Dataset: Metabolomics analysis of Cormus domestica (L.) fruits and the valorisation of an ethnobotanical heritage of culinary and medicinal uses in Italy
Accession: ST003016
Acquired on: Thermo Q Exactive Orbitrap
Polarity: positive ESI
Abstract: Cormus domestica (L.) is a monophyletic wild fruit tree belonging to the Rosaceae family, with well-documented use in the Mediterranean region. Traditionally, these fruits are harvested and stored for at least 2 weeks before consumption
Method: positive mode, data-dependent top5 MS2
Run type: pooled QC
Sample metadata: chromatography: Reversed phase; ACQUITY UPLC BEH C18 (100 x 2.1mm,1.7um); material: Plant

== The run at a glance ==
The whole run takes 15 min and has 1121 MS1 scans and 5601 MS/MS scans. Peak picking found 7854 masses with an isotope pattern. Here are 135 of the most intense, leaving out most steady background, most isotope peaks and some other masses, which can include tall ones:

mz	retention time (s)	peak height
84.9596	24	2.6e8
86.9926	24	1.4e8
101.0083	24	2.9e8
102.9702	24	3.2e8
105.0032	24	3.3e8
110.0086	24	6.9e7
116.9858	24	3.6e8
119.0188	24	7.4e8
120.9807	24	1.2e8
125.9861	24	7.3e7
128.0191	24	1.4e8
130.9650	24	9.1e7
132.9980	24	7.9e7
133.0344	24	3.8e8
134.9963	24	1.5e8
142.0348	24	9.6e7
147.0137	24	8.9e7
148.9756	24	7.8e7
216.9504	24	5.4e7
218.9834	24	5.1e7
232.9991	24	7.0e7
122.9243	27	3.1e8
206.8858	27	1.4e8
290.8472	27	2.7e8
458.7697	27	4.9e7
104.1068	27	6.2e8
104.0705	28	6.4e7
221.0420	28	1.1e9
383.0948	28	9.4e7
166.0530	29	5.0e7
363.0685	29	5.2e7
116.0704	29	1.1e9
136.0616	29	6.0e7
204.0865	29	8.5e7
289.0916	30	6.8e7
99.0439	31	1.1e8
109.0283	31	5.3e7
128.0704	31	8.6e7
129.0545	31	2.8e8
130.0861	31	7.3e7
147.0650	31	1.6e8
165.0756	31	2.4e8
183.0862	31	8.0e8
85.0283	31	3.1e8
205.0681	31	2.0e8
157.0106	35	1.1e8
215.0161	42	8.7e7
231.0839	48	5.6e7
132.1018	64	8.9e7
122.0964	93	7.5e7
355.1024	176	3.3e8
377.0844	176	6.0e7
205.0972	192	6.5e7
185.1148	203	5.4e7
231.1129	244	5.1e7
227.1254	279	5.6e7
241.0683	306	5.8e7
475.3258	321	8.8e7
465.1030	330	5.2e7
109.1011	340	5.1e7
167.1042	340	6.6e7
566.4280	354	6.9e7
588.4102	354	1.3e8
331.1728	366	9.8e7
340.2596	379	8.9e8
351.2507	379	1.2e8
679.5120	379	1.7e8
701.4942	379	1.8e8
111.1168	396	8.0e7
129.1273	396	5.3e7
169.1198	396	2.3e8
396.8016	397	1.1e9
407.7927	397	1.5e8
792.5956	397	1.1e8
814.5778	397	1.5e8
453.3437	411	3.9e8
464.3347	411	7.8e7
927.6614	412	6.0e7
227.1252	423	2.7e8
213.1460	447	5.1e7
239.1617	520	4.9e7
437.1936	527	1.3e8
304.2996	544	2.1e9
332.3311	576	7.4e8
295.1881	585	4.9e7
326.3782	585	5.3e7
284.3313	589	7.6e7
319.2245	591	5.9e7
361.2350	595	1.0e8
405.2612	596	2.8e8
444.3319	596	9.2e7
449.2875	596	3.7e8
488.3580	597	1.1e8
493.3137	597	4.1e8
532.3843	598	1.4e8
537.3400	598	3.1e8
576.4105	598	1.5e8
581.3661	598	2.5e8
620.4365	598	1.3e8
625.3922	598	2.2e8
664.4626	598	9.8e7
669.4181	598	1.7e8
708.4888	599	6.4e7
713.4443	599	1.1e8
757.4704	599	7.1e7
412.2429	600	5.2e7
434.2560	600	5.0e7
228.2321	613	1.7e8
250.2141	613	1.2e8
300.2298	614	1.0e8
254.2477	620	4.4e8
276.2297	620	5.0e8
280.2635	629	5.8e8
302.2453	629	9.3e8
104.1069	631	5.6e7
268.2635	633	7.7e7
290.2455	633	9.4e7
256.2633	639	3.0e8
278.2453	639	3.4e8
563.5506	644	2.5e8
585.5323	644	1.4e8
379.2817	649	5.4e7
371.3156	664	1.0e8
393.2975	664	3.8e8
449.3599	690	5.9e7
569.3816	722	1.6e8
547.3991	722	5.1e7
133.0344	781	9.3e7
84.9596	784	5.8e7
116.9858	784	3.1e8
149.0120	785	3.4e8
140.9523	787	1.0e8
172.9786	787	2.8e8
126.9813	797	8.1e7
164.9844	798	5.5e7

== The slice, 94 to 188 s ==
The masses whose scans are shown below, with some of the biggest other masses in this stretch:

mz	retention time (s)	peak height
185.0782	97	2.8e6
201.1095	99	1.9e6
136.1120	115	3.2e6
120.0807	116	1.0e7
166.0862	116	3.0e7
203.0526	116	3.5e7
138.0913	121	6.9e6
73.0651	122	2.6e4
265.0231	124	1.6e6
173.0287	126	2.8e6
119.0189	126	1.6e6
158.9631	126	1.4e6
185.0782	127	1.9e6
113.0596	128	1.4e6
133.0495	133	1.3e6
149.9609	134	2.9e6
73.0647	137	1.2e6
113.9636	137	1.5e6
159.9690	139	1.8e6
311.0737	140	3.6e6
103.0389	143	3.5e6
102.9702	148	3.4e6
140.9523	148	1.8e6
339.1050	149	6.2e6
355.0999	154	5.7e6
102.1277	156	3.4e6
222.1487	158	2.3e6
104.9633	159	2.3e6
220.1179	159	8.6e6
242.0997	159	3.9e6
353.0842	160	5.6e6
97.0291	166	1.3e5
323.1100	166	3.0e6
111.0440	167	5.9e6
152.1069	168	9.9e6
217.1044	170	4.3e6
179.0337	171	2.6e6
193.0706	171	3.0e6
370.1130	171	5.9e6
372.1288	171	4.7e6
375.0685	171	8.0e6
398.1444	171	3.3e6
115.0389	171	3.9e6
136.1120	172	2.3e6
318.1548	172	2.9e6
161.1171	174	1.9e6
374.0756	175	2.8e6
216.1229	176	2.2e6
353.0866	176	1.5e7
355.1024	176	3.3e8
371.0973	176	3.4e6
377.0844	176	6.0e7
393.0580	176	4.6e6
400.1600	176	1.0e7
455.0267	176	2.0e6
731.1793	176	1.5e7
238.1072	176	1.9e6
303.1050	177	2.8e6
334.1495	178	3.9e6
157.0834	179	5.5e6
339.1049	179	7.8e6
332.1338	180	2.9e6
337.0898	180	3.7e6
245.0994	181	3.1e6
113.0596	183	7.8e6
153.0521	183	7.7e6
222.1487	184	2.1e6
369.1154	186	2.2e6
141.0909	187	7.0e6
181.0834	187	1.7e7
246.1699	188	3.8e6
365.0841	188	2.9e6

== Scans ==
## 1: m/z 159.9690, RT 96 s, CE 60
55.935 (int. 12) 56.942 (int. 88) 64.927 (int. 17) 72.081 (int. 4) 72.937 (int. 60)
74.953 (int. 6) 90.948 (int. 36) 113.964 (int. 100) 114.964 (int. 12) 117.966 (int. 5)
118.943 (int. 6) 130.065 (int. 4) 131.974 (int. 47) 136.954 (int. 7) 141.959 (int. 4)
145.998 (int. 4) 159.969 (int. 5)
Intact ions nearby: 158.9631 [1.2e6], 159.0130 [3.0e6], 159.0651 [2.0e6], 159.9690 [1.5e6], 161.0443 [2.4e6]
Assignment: Reads as inorganic or metal-containing ion.

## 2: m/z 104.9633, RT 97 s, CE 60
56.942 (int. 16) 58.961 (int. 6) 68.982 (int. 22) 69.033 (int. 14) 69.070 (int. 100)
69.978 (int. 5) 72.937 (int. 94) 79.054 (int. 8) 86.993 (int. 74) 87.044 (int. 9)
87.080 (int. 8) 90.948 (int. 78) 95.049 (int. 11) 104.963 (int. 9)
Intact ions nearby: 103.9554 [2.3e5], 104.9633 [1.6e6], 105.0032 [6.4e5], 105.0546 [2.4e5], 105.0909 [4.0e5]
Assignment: Reads as iron adduct ion (FeCH5O2+).

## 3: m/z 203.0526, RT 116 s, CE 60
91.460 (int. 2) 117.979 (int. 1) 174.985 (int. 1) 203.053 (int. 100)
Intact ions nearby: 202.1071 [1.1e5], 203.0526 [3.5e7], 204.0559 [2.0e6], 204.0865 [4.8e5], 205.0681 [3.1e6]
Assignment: Tentative composition C6H12NaO6+. A better scan would help confirm this.

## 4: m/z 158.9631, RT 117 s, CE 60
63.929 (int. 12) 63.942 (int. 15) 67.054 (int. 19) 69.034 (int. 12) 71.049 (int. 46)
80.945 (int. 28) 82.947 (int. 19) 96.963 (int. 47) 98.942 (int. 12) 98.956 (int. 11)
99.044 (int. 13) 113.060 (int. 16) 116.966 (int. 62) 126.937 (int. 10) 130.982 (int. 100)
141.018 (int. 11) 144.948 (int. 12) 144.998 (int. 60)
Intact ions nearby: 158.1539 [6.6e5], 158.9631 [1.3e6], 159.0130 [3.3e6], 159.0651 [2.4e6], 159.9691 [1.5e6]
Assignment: Reads as salt cluster ion. The spectrum may be mixed.

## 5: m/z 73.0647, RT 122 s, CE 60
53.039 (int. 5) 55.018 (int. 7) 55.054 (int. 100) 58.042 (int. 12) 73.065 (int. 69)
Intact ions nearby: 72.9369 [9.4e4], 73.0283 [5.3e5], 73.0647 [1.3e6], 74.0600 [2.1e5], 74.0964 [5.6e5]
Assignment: Ion C4H9O+, likely [M+H]+ of C4H8O; structure open. Likely class: Organooxygen compounds.
Peak assignments: 55.054 = C4H7+ (H2O lost); 73.065 = C4H9O+ (precursor)
Chance of each structure for C4H8O [M+H]+: Butanone, CCC(C)=O (0.29); 2-methylpropanal, CC(C)C=O (0.11); not listed (0.60)

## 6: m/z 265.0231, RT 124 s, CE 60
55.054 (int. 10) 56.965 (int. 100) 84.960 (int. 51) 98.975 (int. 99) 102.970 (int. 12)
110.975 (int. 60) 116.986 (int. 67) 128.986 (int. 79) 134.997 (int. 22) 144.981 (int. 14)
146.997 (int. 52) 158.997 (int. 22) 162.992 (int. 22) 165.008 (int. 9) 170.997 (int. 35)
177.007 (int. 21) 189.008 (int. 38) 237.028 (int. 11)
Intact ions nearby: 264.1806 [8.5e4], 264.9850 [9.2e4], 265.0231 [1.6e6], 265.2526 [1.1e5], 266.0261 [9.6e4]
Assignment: Reads as calcium adduct ion (CaC7H13O8+).

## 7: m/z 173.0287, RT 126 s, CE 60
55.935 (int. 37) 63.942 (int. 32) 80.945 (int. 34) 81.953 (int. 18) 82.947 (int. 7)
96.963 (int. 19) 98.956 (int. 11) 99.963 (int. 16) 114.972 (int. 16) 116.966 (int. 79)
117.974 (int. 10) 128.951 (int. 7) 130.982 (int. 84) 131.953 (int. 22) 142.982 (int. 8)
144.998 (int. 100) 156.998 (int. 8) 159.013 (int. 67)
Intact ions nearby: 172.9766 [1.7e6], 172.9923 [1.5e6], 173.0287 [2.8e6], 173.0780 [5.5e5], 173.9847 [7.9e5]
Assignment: Reads as inorganic or metal-containing ion. The spectrum may be mixed.

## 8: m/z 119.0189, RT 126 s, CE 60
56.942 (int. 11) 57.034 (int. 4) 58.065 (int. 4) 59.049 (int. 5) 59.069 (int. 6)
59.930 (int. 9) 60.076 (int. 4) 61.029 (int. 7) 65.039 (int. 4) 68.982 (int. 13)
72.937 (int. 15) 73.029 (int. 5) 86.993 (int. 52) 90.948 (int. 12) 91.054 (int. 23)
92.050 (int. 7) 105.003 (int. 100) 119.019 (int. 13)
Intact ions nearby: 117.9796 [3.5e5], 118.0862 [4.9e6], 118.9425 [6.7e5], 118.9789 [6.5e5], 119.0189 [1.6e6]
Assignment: Reads as magnesium adduct ion (MgC2H7O4+). The spectrum may be mixed.

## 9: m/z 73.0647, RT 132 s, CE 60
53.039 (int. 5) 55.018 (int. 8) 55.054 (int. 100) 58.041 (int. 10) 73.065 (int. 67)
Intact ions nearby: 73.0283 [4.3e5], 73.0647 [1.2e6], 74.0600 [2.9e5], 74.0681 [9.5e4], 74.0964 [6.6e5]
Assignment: Ion C4H9O+, likely [M+H]+ of C4H8O; structure open. Likely class: Organooxygen compounds.
Peak assignments: 55.054 = C4H7+ (H2O lost); 73.065 = C4H9O+ (precursor)
Chance of each structure for C4H8O [M+H]+: Butanone, CCC(C)=O (0.29); 2-methylpropanal, CC(C)C=O (0.11); not listed (0.60)

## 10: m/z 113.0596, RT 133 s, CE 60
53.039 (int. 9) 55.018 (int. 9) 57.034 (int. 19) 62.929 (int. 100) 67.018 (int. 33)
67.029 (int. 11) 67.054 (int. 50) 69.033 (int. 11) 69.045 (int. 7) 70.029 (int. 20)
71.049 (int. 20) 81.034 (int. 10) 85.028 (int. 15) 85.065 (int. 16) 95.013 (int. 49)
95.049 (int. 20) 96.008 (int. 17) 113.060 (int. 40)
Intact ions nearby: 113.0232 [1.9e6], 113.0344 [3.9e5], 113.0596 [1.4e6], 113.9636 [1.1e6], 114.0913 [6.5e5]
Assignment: Ion C6H9O2+, likely [M+H]+ of C6H8O2; structure open. The spectrum may be mixed.

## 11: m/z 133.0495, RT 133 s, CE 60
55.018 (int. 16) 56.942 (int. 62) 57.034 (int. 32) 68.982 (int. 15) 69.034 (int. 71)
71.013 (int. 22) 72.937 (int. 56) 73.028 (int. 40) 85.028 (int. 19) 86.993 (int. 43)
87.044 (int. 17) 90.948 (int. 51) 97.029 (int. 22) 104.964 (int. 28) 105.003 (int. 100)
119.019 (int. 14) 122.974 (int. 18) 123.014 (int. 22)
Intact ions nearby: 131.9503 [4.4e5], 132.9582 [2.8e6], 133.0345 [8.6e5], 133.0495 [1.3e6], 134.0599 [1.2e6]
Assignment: The ion is C5H9O4+. Some main peaks are unassigned, so the spectrum may be mixed. The spectrum may be mixed.

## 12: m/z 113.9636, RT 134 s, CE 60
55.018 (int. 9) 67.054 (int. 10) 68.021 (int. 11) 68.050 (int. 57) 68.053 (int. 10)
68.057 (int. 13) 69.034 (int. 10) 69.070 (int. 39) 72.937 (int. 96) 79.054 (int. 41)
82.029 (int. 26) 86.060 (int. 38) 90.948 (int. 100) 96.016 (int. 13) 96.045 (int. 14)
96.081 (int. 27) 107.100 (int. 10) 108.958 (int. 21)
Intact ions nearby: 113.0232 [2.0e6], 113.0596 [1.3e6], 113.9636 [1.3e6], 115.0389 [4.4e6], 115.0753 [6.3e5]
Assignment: Reads as iron adduct ion (FeC2H4NO+).

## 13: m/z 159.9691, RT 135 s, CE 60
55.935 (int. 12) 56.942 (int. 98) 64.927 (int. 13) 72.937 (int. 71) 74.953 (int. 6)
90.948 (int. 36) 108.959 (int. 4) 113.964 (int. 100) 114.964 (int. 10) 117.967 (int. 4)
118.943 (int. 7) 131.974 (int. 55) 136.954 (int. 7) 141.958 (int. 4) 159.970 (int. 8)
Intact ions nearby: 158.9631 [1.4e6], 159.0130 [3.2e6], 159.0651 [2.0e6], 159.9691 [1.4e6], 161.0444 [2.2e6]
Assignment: Reads as inorganic or metal-containing ion.

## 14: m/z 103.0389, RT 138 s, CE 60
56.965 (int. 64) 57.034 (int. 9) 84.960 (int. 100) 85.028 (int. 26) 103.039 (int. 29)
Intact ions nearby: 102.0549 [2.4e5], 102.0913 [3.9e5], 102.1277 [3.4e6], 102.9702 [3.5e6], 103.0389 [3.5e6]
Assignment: Ion C4H7O3+, likely [M+H]+ of C4H6O3; structure open. Some main peaks are unassigned, so the spectrum may be mixed. The spectrum may be mixed.

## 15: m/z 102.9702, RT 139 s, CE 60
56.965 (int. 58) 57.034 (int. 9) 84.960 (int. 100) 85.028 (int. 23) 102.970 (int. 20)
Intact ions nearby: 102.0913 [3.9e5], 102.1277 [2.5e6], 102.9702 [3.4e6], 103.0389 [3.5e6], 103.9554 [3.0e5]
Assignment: Reads as inorganic or metal-containing ion. The spectrum may be mixed.

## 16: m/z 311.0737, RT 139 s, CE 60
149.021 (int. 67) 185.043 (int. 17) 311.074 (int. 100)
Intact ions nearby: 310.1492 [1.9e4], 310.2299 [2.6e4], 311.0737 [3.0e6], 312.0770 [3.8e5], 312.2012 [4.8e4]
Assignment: [M+Na]+ of C12H16O8; a weak lead is Cc1occc(=O)c1OC1OC(CO)C(O)C(O)C1O or something close to it.
Peak assignments: 149.021 = C6H6NaO3+ (C6H10O5 lost); 185.043 = C6H10NaO5+ (C6H6O3 lost); 311.074 = C12H16NaO8+ (precursor)
Chance of each structure for C12H16O8 [M+Na]+: Cc1occc(=O)c1OC1OC(CO)C(O)C(O)C1O (0.44); 4-(beta-d-glucopyranosyloxy)-6-methyl-2h-pyran-2-one, Cc1cc(OC2OC(CO)C(O)C(O)C2O)cc(=O)o1 (0.10); Glucosylisomaltol, CC(=O)c1occc1OC1OC(CO)C(O)C(O)C1O (0.09); not listed (0.37)

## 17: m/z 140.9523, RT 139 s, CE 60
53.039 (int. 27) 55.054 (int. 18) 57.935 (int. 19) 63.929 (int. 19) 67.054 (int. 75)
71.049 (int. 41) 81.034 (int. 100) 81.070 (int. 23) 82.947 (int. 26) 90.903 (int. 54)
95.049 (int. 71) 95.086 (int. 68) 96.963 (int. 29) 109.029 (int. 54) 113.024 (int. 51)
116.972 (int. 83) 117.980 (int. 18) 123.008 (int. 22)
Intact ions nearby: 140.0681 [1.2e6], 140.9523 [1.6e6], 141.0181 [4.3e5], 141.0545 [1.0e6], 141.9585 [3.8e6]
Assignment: Unknown. The spectrum may be mixed.

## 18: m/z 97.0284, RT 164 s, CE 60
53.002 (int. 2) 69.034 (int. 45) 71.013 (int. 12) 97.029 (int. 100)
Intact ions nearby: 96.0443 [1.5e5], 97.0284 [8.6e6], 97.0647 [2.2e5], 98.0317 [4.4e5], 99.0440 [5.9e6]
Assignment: The ion is C5H5O2+.
Peak assignments: 53.002 = C3HO+ (C2H4O lost); 69.034 = C4H5O+ (CO lost); 71.013 = C3H3O2+ (C2H2 lost); 97.029 = C5H5O2+ (precursor)

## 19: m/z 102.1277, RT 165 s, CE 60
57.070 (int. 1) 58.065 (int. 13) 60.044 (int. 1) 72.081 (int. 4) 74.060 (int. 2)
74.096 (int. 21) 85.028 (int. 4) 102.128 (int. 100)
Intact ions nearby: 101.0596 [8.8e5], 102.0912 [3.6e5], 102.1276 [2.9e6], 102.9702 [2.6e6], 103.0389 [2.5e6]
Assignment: The ion is C6H16N+.
Peak assignments: 57.070 = C4H9+ (C2H7N lost); 58.065 = C3H8N+ (C3H8 lost); 72.081 = C4H10N+ (C2H6 lost); 74.096 = C4H12N+ (C2H4 lost); 102.128 = C6H16N+ (precursor)

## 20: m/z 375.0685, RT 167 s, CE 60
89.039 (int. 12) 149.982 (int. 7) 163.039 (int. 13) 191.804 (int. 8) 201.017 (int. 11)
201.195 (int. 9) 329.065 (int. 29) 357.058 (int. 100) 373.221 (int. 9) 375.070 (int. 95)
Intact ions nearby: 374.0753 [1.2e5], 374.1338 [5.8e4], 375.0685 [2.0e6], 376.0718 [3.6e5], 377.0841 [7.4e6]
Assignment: Ion C16H16NaO9+, likely [M+Na]+ of C16H16O9; structure open.
Peak assignments: 89.039 = C7H5+; 163.039 = C9H7O3+; 201.017 = C9H6NaO4+ (C7H10O5 lost); 357.058 = C16H14NaO8+ (H2O lost); 375.070 = C16H16NaO9+ (precursor)
Chance of each structure for C16H16O9 [M+Na]+: Chlorogenoquinone (Not validated), O=C(C=CC1=CC(=O)C(=O)C=C1)OC1CC(O)(C(=O)O)CC(O)C1O (0.36); not listed (0.64)

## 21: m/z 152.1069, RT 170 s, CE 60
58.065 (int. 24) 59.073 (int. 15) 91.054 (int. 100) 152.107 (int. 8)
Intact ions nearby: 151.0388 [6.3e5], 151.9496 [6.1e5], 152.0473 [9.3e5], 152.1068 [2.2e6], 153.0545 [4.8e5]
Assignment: The ion is C9H14NO+.
Peak assignments: 58.065 = C3H8N+ (C6H6O lost); 91.054 = C7H7+ (C2H7NO lost); 152.107 = C9H14NO+ (precursor)
Chance of each structure for C9H13NO [M+H]+: N-Benzylethanolamine, OCCNCc1ccccc1 (0.26); N,N-dimethyl-1-phenylmethanamine oxide, C[N+](C)([O-])Cc1ccccc1 (0.06); not listed (0.68)

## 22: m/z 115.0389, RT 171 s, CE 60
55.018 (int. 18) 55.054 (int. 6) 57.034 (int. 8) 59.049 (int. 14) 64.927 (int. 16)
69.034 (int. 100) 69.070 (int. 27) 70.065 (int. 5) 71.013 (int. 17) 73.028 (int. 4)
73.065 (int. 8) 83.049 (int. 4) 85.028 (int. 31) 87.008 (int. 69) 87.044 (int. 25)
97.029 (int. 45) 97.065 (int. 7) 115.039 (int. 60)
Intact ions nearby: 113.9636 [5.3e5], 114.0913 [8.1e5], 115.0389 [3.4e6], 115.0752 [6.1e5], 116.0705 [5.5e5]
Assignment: The ion is C5H7O3+.
Peak assignments: 55.018 = C3H3O+ (C2H4O2 lost); 57.034 = C3H5O+ (C2H2O2 lost); 59.049 = C3H7O+ (C2O2 lost); 69.034 = C4H5O+ (CH2O2 lost); 71.013 = C3H3O2+ (C2H4O lost); 73.028 = C3H5O2+ (C2H2O lost); 85.028 = C4H5O2+ (CH2O lost); 87.008 = C3H3O3+ (C2H4 lost); 87.044 = C4H7O2+ (CO lost); 97.029 = C5H5O2+ (H2O lost); 115.039 = C5H7O3+ (precursor)

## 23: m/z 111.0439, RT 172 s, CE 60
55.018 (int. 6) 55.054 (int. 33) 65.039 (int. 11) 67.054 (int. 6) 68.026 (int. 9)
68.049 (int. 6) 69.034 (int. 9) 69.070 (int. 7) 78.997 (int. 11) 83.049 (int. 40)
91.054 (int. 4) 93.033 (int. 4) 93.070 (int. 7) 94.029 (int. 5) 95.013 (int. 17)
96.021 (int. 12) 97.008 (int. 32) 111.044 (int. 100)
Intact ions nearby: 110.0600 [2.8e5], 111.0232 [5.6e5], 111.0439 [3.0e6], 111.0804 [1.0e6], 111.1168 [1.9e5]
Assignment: The ion is C6H7O2+. May be an in-source fragment.
Peak assignments: 55.018 = C3H3O+ (C3H4O lost); 55.054 = C4H7+ (C2O2 lost); 65.039 = C5H5+ (CH2O2 lost); 67.054 = C5H7+ (CO2 lost); 69.034 = C4H5O+ (C2H2O lost); 83.049 = C5H7O+ (CO lost); 93.033 = C6H5O+ (H2O lost); 95.013 = C5H3O2+ (CH4 lost); 96.021 = C5H4O2+•; 111.044 = C6H7O2+ (precursor)

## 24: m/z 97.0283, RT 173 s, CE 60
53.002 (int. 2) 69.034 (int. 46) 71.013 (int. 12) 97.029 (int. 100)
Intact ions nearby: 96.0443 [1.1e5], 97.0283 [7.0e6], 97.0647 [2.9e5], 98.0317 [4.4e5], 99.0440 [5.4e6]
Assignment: The ion is C5H5O2+.
Peak assignments: 53.002 = C3HO+ (C2H4O lost); 69.034 = C4H5O+ (CO lost); 71.013 = C3H3O2+ (C2H2 lost); 97.029 = C5H5O2+ (precursor)

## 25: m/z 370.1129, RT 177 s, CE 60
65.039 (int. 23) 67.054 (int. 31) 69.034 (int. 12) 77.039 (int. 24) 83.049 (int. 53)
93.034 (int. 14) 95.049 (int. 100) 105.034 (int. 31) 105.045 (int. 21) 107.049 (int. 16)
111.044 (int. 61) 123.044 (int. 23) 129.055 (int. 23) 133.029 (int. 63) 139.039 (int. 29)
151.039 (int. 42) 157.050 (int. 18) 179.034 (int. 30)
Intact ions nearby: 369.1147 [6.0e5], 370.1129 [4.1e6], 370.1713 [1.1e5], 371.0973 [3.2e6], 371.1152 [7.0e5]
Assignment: Comes out with scan 20, and together they fit one molecule, C16H16O9, as [M+Na]+ there and [M+NH4]+ here. The ion is then C16H20NO9+.
Peak assignments: 65.039 = C5H5+; 67.054 = C5H7+; 69.034 = C4H5O+; 77.039 = C6H5+; 83.049 = C5H7O+; 93.034 = C6H5O+; 95.049 = C6H7O+; 105.034 = C7H5O+; 107.049 = C7H7O+; 111.044 = C6H7O2+; 123.044 = C7H7O2+; 129.055 = C6H9O3+; 133.029 = C8H5O2+; 139.039 = C7H7O3+; 151.039 = C8H7O3+; 157.050 = C7H9O4+; 179.034 = C9H7O4+ (C7H13NO5 lost)

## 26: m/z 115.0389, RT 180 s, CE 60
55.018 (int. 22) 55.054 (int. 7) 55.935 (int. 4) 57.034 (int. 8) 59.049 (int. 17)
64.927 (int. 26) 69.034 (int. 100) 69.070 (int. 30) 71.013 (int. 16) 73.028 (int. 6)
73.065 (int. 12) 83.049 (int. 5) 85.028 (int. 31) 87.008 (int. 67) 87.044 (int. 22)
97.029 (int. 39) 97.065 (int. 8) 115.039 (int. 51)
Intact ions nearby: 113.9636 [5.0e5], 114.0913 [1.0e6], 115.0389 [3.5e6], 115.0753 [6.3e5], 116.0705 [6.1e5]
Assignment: The ion is C5H7O3+.
Peak assignments: 55.018 = C3H3O+ (C2H4O2 lost); 57.034 = C3H5O+ (C2H2O2 lost); 59.049 = C3H7O+ (C2O2 lost); 69.034 = C4H5O+ (CH2O2 lost); 71.013 = C3H3O2+ (C2H4O lost); 73.028 = C3H5O2+ (C2H2O lost); 85.028 = C4H5O2+ (CH2O lost); 87.008 = C3H3O3+ (C2H4 lost); 87.044 = C4H7O2+ (CO lost); 97.029 = C5H5O2+ (H2O lost); 115.039 = C5H7O3+ (precursor)

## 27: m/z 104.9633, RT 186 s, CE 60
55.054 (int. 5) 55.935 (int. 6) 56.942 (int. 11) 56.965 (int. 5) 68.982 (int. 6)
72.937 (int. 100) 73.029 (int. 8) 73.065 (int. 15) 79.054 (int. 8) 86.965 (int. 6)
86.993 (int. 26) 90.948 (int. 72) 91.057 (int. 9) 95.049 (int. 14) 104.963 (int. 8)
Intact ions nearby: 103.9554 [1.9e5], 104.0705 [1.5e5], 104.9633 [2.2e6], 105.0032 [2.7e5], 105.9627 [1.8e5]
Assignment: Reads as inorganic or metal-containing ion.

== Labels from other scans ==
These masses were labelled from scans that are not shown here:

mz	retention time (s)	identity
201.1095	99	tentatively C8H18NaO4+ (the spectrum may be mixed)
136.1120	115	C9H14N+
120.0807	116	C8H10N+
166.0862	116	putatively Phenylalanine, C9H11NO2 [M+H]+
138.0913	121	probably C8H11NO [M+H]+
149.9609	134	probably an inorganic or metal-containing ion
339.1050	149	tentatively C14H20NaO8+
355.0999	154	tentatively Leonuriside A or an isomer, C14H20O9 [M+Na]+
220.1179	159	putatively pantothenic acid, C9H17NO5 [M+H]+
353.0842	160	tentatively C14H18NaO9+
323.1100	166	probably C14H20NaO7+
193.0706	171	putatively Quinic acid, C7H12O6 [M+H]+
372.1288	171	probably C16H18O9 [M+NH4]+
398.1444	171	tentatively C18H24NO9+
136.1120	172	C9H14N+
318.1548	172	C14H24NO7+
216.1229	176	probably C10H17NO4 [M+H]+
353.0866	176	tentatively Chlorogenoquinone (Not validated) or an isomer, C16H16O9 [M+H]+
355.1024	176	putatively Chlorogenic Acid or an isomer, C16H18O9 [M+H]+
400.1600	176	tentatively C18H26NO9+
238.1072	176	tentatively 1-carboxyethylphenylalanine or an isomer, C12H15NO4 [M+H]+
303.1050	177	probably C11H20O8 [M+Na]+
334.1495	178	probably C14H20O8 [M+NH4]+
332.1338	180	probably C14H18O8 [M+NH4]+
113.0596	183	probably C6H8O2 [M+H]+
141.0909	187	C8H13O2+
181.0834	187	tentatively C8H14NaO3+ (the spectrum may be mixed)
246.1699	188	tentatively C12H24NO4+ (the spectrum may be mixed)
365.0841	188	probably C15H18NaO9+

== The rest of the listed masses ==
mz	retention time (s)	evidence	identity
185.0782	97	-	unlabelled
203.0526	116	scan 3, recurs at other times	tentatively C6H12NaO6+ (perhaps background, or a peak's tail)
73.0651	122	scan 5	probably C4H8O [M+H]+
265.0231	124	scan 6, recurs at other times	probably a calcium adduct ion (perhaps background, or a peak's tail)
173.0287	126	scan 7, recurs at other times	probably an inorganic or metal-containing ion (perhaps background, or a peak's tail)
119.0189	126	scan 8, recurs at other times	probably a magnesium adduct ion (perhaps background, or a peak's tail)
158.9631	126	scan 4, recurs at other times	probably a salt cluster ion (perhaps background, or a peak's tail)
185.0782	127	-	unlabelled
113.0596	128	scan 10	probably C6H8O2 [M+H]+ (the spectrum may be mixed)
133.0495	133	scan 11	probably C5H9O4+ (the spectrum may be mixed)
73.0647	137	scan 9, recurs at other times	probably C4H8O [M+H]+ (perhaps background, or a peak's tail)
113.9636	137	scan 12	probably an iron adduct ion
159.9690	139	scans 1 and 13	probably an inorganic or metal-containing ion
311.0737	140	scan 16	tentatively Cc1occc(=O)c1OC1OC(CO)C(O)C(O)C1O or an isomer, C12H16O8 [M+Na]+
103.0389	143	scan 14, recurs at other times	probably C4H6O3 [M+H]+ (the spectrum may be mixed) (perhaps background, or a peak's tail)
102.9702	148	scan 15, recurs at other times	probably an inorganic or metal-containing ion (perhaps background, or a peak's tail)
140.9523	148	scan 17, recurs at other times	unlabelled (perhaps background, or a peak's tail)
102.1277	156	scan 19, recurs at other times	C6H16N+ (perhaps background, or a peak's tail)
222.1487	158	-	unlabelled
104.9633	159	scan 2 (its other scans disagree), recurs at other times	probably an iron adduct ion (perhaps background, or a peak's tail)
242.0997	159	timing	probably [M+Na]+ of the molecule that gives 220.1179 (putatively pantothenic acid)
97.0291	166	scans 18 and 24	C5H5O2+
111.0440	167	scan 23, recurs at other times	C6H7O2+ (perhaps background, or a peak's tail)
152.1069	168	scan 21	C9H14NO+
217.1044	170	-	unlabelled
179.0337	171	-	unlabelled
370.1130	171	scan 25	C16H20NO9+
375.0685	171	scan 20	probably C16H16O9 [M+Na]+
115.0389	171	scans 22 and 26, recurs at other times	C5H7O3+ (perhaps background, or a peak's tail)
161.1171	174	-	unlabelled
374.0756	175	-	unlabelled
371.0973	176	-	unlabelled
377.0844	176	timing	probably [M+Na]+ of the molecule that gives 355.1024 (putatively Chlorogenic Acid or an isomer)
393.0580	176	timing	probably [M+K]+ of the molecule that gives 355.1024 (putatively Chlorogenic Acid or an isomer)
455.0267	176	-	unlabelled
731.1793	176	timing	probably [2M+Na]+ of the molecule that gives 355.1024 (putatively Chlorogenic Acid or an isomer)
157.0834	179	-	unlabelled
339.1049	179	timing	probably [M+Na]+ of the molecule that gives 334.1495 (C14H20O8)
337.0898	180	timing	probably [M+Na]+ of the molecule that gives 332.1338 (C14H18O8)
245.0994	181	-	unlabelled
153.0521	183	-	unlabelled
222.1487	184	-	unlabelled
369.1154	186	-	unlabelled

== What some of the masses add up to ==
- At 159 s, 2 masses probably come from one molecule, putatively pantothenic acid (C9H17NO5): 220.1179 [M+H]+ and 242.0997 [M+Na]+.
- At 176 s, 4 masses probably come from one molecule, putatively Chlorogenic Acid or an isomer (C16H18O9): 355.1024 [M+H]+, 377.0844 [M+Na]+, 393.0580 [M+K]+ and 731.1793 [2M+Na]+.
- At 178 s, 2 masses probably come from one molecule, C14H20O8: 334.1495 [M+NH4]+ and 339.1049 [M+Na]+.
- At 180 s, 2 masses probably come from one molecule, C14H18O8: 332.1338 [M+NH4]+ and 337.0898 [M+Na]+.